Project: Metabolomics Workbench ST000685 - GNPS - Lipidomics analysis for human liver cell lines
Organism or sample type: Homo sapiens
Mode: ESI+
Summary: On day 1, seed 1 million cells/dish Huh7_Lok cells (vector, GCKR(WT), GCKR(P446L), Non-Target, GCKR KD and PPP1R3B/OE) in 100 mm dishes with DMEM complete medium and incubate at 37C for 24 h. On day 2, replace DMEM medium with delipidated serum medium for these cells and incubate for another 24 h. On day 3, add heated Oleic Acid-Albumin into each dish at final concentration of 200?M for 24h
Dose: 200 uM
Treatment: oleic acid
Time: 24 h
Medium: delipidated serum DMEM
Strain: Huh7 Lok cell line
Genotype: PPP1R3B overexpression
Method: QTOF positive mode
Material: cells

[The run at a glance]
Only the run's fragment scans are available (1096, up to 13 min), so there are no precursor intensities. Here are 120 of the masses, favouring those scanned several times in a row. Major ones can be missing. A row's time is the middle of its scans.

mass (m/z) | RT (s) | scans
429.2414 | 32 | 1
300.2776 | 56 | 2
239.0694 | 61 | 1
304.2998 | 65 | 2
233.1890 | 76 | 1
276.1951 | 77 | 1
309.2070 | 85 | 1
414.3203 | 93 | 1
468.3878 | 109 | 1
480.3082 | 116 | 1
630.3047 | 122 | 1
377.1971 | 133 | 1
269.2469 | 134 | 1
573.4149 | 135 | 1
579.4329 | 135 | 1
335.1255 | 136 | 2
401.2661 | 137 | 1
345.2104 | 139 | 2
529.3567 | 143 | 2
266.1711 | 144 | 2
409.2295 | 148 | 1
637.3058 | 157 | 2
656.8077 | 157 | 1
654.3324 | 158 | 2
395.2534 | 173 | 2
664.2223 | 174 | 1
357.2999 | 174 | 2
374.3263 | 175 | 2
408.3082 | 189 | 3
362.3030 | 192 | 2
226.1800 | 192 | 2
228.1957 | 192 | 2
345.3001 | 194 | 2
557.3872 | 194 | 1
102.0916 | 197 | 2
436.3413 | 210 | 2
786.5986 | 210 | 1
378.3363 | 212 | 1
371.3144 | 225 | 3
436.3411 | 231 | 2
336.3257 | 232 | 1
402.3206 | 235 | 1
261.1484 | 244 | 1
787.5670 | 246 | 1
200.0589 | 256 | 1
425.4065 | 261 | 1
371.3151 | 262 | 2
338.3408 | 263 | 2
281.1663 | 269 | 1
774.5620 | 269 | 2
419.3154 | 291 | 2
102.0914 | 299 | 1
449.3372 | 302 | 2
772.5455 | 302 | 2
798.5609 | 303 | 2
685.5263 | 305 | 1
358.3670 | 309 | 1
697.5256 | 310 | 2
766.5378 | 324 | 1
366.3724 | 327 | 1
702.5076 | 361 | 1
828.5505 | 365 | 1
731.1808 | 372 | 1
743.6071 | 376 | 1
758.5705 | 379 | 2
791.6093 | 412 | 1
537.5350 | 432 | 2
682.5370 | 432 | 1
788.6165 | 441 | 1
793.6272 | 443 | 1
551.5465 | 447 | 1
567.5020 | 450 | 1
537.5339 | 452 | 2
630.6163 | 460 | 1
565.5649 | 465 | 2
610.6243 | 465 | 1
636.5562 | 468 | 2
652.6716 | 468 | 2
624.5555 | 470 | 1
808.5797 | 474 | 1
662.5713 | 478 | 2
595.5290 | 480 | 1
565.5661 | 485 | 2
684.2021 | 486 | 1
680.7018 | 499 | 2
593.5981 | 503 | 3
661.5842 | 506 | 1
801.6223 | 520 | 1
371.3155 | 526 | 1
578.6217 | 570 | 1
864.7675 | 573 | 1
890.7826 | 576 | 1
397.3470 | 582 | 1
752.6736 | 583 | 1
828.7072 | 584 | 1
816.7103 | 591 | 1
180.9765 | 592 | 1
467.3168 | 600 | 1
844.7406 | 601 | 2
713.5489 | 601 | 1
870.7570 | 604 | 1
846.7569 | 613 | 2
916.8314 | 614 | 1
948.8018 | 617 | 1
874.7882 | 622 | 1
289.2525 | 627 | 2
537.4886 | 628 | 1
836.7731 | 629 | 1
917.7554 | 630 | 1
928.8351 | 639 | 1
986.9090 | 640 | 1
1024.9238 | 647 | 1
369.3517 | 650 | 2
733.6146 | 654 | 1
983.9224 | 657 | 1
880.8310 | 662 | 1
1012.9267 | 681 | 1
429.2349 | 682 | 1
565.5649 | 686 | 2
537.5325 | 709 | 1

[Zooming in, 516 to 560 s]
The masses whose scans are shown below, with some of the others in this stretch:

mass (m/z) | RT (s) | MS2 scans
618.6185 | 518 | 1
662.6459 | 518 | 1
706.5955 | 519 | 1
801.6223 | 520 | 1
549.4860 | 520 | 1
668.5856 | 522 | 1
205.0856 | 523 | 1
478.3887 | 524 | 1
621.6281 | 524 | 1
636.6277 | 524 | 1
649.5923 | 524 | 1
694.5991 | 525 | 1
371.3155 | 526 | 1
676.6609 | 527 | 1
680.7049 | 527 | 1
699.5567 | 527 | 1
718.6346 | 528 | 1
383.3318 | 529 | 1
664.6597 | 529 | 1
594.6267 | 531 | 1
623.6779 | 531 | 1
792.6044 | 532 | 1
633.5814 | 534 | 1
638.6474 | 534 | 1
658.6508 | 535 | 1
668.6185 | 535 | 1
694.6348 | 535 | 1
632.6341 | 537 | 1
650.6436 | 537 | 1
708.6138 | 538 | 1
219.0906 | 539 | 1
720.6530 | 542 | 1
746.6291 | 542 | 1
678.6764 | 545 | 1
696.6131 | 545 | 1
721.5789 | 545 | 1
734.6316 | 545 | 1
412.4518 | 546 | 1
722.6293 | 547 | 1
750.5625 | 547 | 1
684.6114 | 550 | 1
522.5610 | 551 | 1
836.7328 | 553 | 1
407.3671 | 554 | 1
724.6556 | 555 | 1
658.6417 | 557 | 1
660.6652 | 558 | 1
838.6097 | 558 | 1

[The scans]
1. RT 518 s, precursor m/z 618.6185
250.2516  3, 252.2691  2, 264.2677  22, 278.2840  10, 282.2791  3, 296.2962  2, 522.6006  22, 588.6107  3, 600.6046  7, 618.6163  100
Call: Level 3: Cer 41:1;O2 | C41H81NO3 | [M+H-H2O]+. Only the total of carbons and double bonds is known.
Annotated peaks:
  250.2516 = C17H32N+
  252.2691 = C17H34N+
  264.2677 = C18H34N+
  278.2840 = C19H36N+
  282.2791 = C18H36NO+
  296.2962 = C19H38NO+
  588.6107 = C40H78NO+ loss of CH2O
  600.6046 = C41H78NO+ loss of H2O
  618.6163 = precursor

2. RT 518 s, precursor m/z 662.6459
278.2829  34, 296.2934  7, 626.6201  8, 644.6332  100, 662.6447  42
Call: A weak lead: Cer 43:2;O2, C43H83NO3, [M+H]+. Estimated probability 0.59.
Annotated peaks:
  278.2829 = C19H36N+
  296.2934 = C19H38NO+
  626.6201 = C43H80NO+ loss of 2 H2O
  644.6332 = C43H82NO2+ loss of H2O
  662.6447 = precursor

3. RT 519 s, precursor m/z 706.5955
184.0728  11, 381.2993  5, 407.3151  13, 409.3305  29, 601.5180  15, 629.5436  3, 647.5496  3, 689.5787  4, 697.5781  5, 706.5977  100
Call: [M+NH4]+ of TG 40:3, C43H76O6 (rule-based lipid annotation).
Annotated peaks:
  381.2993 = C23H41O4+
  407.3151 = C25H43O4+
  409.3305 = C25H45O4+
  601.5180 = C39H69O4+
  647.5496 = C40H73NO5+•
  706.5977 = precursor

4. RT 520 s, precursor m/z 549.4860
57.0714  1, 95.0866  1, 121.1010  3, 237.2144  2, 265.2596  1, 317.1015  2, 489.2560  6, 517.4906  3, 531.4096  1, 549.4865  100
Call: By mass alone: 121.1010 C9H13+.

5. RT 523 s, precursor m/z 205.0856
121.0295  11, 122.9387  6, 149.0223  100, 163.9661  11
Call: Likely Monobutyl phthalate, CCCCOC(=O)c1ccccc1C(=O)O or a close isomer (C12H14O4, [M+H-H2O]+). Estimated probability 0.83. Likely class: Benzene and substituted derivatives.
Annotated peaks:
  149.0223 = C8H5O3+ loss of C4H8
Ranked candidates for C12H14O4 [M+H-H2O]+:
  Monobutyl phthalate, CCCCOC(=O)c1ccccc1C(=O)O (39%)
  something else (61%)

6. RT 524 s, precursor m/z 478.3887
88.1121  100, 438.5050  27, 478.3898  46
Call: Tentative composition C29H52NO4+. Estimated probability 0.83. Likely class: Steroids and steroid derivatives.
Annotated peaks:
  88.1121 = C5H14N+
  478.3898 = precursor

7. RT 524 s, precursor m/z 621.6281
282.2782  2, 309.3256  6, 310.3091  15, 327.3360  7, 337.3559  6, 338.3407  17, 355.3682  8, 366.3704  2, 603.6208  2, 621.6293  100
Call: Ion C40H81N2O2+, likely [M+H]+ of C40H80N2O2; structure open. Estimated probability 0.99.
Annotated peaks:
  282.2782 = C18H36NO+
  309.3256 = C20H41N2+
  310.3091 = C20H40NO+
  327.3360 = C20H43N2O+
  337.3559 = C22H45N2+
  338.3407 = C22H44NO+
  355.3682 = C22H47N2O+
  366.3704 = C24H48NO+
  603.6208 = C40H79N2O+ loss of H2O
  621.6293 = precursor
Ranked candidates for C40H80N2O2 [M+H]+:
  CCCCCCCCCCCCCCCCCCCC(=O)NCCNC(=O)CCCCCCCCCCCCCCCCC (in silico) (21%)
  something else (79%)

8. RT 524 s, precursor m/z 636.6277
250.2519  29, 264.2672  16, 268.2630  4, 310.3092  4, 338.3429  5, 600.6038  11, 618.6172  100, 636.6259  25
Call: A weak lead: Cer 41:1;O2, C41H81NO3, [M+H]+. Estimated probability 0.53.
Annotated peaks:
  250.2519 = C17H32N+
  264.2672 = C18H34N+
  268.2630 = C17H34NO+
  310.3092 = C20H40NO+
  338.3429 = C22H44NO+
  600.6038 = C41H78NO+ loss of 2 H2O
  618.6172 = C41H80NO2+ loss of H2O
  636.6259 = precursor

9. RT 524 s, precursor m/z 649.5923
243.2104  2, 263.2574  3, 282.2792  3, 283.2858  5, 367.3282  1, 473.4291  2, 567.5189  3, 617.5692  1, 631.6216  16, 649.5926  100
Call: Tentative composition C45H77O2+. This scan alone may not settle the call.

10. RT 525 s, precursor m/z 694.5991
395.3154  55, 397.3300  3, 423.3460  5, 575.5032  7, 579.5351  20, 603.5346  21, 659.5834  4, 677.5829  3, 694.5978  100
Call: Ion C42H80NO6+, likely [M+NH4]+ of C42H76O6; structure open. Estimated probability 0.97. Likely class: Glycerolipids.
Annotated peaks:
  395.3154 = C24H43O4+
  397.3300 = C24H45O4+
  423.3460 = C26H47O4+
  575.5032 = C37H67O4+
  579.5351 = C37H71O4+
  603.5346 = C39H71O4+ loss of C3H9NO2
  694.5978 = precursor

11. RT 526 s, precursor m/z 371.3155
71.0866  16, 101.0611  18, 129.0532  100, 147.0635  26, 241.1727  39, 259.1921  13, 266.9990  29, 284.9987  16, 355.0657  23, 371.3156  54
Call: Ion formula C22H43O4+; adduct and structure open.

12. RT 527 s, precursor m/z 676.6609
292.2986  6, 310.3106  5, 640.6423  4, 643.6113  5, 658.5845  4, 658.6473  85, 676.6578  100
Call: A weak lead: Cer 44:2;O2, C44H85NO3, [M+H]+. Estimated probability 0.97.
Annotated peaks:
  292.2986 = C20H38N+
  310.3106 = C20H40NO+
  640.6423 = C44H82NO+ loss of 2 H2O
  658.6473 = C44H84NO2+ loss of H2O
  676.6578 = precursor

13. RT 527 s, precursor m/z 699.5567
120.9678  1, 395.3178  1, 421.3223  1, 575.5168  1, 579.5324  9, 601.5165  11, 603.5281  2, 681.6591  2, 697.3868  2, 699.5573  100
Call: Comes out with scan 10, and the two masses fit one molecule, C42H76O6, as [M+NH4]+ there and [M+Na]+ here. The ion is then C42H76NaO6+.
Annotated peaks:
  603.5281 = C37H72NaO4+ loss of C5H4O2
  699.5573 = precursor

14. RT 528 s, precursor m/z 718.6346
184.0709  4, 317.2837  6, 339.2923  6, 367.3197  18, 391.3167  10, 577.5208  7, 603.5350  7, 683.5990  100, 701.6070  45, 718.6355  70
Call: Tentative composition C45H84NO5+.
Annotated peaks:
  317.2837 = C22H37O+
  367.3197 = C23H43O3+
  577.5208 = C37H69O4+
  603.5350 = C39H71O4+
  683.5990 = C45H79O4+ loss of H2O + NH3
  701.6070 = C45H81O5+ loss of NH3
  718.6355 = precursor

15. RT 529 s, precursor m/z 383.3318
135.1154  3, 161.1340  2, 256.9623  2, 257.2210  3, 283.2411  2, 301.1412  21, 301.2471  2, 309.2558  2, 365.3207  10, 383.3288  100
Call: Tentative composition C27H43O+.

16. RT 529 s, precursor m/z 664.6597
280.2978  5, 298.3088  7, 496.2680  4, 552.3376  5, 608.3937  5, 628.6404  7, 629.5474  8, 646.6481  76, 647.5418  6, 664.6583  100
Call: A weak lead: Cer 43:1;O2, C43H85NO3, [M+H]+. Estimated probability 0.58.
Annotated peaks:
  280.2978 = C19H38N+
  298.3088 = C19H40NO+
  628.6404 = C43H82NO+ loss of 2 H2O
  646.6481 = C43H84NO2+ loss of H2O
  664.6583 = precursor

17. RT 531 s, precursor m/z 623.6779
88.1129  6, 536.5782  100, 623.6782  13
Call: By mass alone: 88.1129 C5H14N+. Formula candidates: C41H87N2O+ 0.11.

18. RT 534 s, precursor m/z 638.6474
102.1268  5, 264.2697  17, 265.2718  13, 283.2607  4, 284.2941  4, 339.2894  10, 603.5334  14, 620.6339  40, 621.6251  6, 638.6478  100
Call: Ion C41H84NO3+, likely [M+H]+ of C41H83NO3; structure open. Estimated probability 0.78. Likely class: Sphingolipids.
Annotated peaks:
  102.1268 = C6H16N+
  264.2697 = C18H34N+
  283.2607 = C18H35O2+
  284.2941 = C18H38NO+
  339.2894 = C21H39O3+
  620.6339 = C41H82NO2+ loss of H2O
  638.6478 = precursor

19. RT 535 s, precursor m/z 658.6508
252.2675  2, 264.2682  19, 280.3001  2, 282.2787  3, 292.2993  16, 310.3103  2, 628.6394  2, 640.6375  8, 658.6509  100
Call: ceramide; Cer 44:2;O2; C44H85NO3; [M+H-H2O]+.
Annotated peaks:
  252.2675 = C17H34N+
  264.2682 = C18H34N+
  280.3001 = C19H38N+
  282.2787 = C18H36NO+
  292.2993 = C20H38N+
  310.3103 = C20H40NO+
  628.6394 = C43H82NO+ loss of CH2O
  640.6375 = C44H82NO+ loss of H2O
  658.6509 = precursor

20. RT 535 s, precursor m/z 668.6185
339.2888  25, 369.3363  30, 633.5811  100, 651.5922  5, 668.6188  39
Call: Fragments are those of a diacylglycerol. Mass fits DG 18:1_20:0, C41H78O5, as [M+NH4]+. Double-bond positions are not determined.
Annotated peaks:
  339.2888 = C21H39O3+
  369.3363 = C23H45O3+
  633.5811 = C41H77O4+ loss of H2O + NH3
  651.5922 = C41H79O5+ loss of NH3
  668.6188 = precursor

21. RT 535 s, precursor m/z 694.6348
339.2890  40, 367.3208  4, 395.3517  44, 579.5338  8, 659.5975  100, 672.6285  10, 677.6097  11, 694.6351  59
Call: The fragments point to diacylglycerol: DG 18:1_22:1, C43H80O5, [M+NH4]+.
Annotated peaks:
  339.2890 = C21H39O3+
  367.3208 = C23H43O3+
  395.3517 = C25H47O3+
  579.5338 = C37H71O4+
  659.5975 = C43H79O4+ loss of H2O + NH3
  677.6097 = C43H81O5+ loss of NH3
  694.6351 = precursor

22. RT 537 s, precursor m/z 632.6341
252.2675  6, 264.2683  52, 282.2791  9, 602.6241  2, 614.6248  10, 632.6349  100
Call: Ion formula C42H82NO2+; adduct and structure open. Estimated probability 1.00. Likely class: Sphingolipids.
Annotated peaks:
  252.2675 = C17H34N+
  264.2683 = C18H34N+
  282.2791 = C18H36NO+
  602.6241 = C41H80NO+ loss of CH2O
  614.6248 = C42H80NO+ loss of H2O
  632.6349 = precursor

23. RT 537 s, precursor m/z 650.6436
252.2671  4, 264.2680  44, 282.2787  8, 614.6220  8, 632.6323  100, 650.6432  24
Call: Fragments are those of a ceramide. Mass fits Cer 18:1;O2/24:0, C42H83NO3, as [M+H]+. Double-bond positions are not determined.
Annotated peaks:
  252.2671 = C17H34N+
  264.2680 = C18H34N+
  282.2787 = C18H36NO+
  614.6220 = C42H80NO+ loss of 2 H2O
  632.6323 = C42H82NO2+ loss of H2O
  650.6432 = precursor

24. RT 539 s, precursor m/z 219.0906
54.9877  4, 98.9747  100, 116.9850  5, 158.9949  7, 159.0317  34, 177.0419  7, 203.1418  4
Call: Reads as metal adduct ion. Estimated probability 0.71.

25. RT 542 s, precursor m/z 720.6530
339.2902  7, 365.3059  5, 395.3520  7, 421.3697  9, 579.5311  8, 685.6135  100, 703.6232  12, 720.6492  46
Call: Tentative composition C45H86NO5+.
Annotated peaks:
  339.2902 = C21H39O3+
  365.3059 = C23H41O3+
  395.3520 = C25H47O3+
  421.3697 = C27H49O3+
  579.5311 = C37H71O4+
  685.6135 = C45H81O4+ loss of H2O + NH3
  703.6232 = C45H83O5+ loss of NH3
  720.6492 = precursor

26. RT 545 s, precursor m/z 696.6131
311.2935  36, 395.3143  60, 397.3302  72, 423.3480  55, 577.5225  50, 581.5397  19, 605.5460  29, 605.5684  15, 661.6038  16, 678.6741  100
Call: Tentative composition C42H82NO6+. Estimated probability 0.78.
Annotated peaks:
  311.2935 = C20H39O2+
  395.3143 = C24H43O4+
  397.3302 = C24H45O4+
  423.3480 = C26H47O4+
  577.5225 = C40H67NO+•
  605.5460 = C39H73O4+ loss of C3H9NO2
  661.6038 = C42H79NO4+•

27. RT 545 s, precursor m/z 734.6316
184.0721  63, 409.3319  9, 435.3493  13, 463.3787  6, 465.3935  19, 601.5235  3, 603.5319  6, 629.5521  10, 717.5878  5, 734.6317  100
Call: [M+NH4]+ of TG 42:3, C45H80O6 (rule-based lipid annotation).
Annotated peaks:
  409.3319 = C25H45O4+
  463.3787 = C29H51O4+
  465.3935 = C29H53O4+
  603.5319 = C39H71O4+
  734.6317 = precursor

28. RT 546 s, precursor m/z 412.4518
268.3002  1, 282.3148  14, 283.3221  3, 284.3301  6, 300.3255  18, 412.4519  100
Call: Ion C27H58NO+, likely [M]+ of C27H58NO; structure open. Estimated probability 0.92. Likely class: Organonitrogen compounds.
Annotated peaks:
  268.3002 = C18H38N+
  282.3148 = C19H40N+
  284.3301 = C19H42N+
  300.3255 = C19H42NO+
  412.4519 = precursor

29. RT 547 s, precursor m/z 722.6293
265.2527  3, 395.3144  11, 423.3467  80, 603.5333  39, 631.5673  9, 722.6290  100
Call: Ion C44H84NO6+, likely [M+NH4]+ of C44H80O6; structure open. Estimated probability 0.81. Likely class: Glycerolipids.
Annotated peaks:
  265.2527 = C18H33O+
  395.3144 = C24H43O4+
  423.3467 = C26H47O4+
  603.5333 = C39H71O4+
  631.5673 = C41H75O4+ loss of C3H9NO2
  722.6290 = precursor

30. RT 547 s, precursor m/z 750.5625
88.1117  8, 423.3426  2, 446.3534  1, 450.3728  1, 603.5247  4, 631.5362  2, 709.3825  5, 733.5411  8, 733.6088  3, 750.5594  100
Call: By mass alone: 88.1117 C5H14N+.

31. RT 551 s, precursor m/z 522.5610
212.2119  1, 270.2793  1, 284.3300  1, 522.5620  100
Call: Ion formula C35H72NO+; adduct and structure open. Estimated probability 0.93.
Annotated peaks:
  270.2793 = C17H36NO+
  284.3300 = C19H42N+
  522.5620 = precursor

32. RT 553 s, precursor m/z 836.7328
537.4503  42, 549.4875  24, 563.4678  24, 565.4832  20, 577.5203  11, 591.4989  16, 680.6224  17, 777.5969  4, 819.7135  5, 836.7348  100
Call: Ion formula C51H98NO7+; adduct and structure open. Estimated probability 0.99. Likely class: Glycerolipids.
Annotated peaks:
  537.4503 = C33H61O5+
  549.4875 = C35H65O4+
  563.4678 = C35H63O5+
  565.4832 = C35H65O5+
  577.5203 = C37H69O4+
  591.4989 = C37H67O5+
  680.6224 = C42H82NO5+
  836.7348 = precursor

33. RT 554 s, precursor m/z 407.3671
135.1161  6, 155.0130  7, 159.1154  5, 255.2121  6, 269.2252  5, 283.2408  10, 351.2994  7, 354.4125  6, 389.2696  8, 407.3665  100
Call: Tentative composition C30H47+.

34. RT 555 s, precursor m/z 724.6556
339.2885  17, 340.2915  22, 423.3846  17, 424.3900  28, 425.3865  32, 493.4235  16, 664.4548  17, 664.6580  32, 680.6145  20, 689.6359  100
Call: Tentative composition C48H86NO3+.

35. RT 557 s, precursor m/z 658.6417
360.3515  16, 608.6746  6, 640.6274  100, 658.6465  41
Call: Reads as inorganic or metal-containing ion. Estimated probability 0.80.

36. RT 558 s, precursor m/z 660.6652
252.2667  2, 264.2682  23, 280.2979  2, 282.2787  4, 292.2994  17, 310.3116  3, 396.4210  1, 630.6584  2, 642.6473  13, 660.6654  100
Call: ceramide; Cer 44:1;O2; C44H87NO3; [M+H-H2O]+. Only the total of carbons and double bonds is known.
Annotated peaks:
  252.2667 = C17H34N+
  264.2682 = C18H34N+
  280.2979 = C19H38N+
  282.2787 = C18H36NO+
  292.2994 = C20H38N+
  310.3116 = C20H40NO+
  396.4210 = C26H54NO+
  660.6654 = precursor

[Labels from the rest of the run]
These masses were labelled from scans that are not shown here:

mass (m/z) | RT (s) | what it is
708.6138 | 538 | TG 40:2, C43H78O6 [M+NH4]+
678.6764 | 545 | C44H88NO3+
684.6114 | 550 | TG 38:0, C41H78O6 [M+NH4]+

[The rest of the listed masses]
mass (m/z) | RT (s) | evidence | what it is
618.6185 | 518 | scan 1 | Cer 41:1;O2, C41H81NO3 [M+H-H2O]+
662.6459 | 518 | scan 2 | tentatively Cer 43:2;O2, C43H83NO3 [M+H]+
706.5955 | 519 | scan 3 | TG 40:3, C43H76O6 [M+NH4]+
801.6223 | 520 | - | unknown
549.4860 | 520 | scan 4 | unknown
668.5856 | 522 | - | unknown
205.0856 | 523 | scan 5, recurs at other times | likely Monobutyl phthalate or an isomer, C12H14O4 [M+H-H2O]+, usually a lab contaminant (perhaps background, or a peak's tail)
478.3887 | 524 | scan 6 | tentatively C29H52NO4+
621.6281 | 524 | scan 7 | probably C40H80N2O2 [M+H]+
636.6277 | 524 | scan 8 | tentatively Cer 41:1;O2, C41H81NO3 [M+H]+
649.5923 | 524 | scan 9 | tentatively C45H77O2+
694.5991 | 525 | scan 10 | probably C42H76O6 [M+NH4]+
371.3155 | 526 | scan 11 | probably C22H43O4+
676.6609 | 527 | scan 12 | tentatively Cer 44:2;O2, C44H85NO3 [M+H]+
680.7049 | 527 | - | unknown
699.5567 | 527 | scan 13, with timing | probably [M+Na]+ of the molecule that gives 694.5991 (C42H76O6)
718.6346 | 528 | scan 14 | tentatively C45H84NO5+
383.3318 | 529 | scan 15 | tentatively C27H43O+
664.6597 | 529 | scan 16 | tentatively Cer 43:1;O2, C43H85NO3 [M+H]+
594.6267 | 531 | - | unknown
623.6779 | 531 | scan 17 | unknown
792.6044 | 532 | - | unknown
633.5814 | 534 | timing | probably [M+H-H2O]+ of the molecule that gives 668.6185 (DG 18:1_20:0)
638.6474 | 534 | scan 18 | probably C41H83NO3 [M+H]+
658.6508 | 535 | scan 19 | Cer 44:2;O2, C44H85NO3 [M+H-H2O]+
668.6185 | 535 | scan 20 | DG 18:1_20:0, C41H78O5 [M+NH4]+
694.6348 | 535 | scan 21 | DG 18:1_22:1, C43H80O5 [M+NH4]+
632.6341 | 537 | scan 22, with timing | probably [M+H-H2O]+ of the molecule that gives 650.6436 (Cer 18:1;O2/24:0)
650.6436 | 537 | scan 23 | Cer 18:1;O2/24:0, C42H83NO3 [M+H]+
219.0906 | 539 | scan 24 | probably a metal adduct ion
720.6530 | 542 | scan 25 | tentatively C45H86NO5+
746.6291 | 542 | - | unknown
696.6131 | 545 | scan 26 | tentatively C42H82NO6+
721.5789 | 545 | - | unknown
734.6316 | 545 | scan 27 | TG 42:3, C45H80O6 [M+NH4]+
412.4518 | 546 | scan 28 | probably C27H58NO [M]+
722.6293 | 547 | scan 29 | probably C44H80O6 [M+NH4]+
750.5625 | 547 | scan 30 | unknown
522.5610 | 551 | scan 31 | C35H72NO+
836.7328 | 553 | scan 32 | C51H98NO7+
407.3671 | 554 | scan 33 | tentatively C30H47+
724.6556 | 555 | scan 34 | tentatively C48H86NO3+
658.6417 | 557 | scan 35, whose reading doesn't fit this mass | unknown
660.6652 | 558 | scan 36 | Cer 44:1;O2, C44H87NO3 [M+H-H2O]+
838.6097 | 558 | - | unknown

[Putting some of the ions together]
- At 525 s, 2 masses probably come from one molecule, C42H76O6: 694.5991 [M+NH4]+ and 699.5567 [M+Na]+.
- At 535 s, 2 masses probably come from one molecule, DG 18:1_20:0 (C41H78O5): 668.6185 [M+NH4]+ and 633.5814 [M+H-H2O]+.
- At 537 s, 2 masses probably come from one molecule, Cer 18:1;O2/24:0 (C42H83NO3): 650.6436 [M+H]+ and 632.6341 [M+H-H2O]+.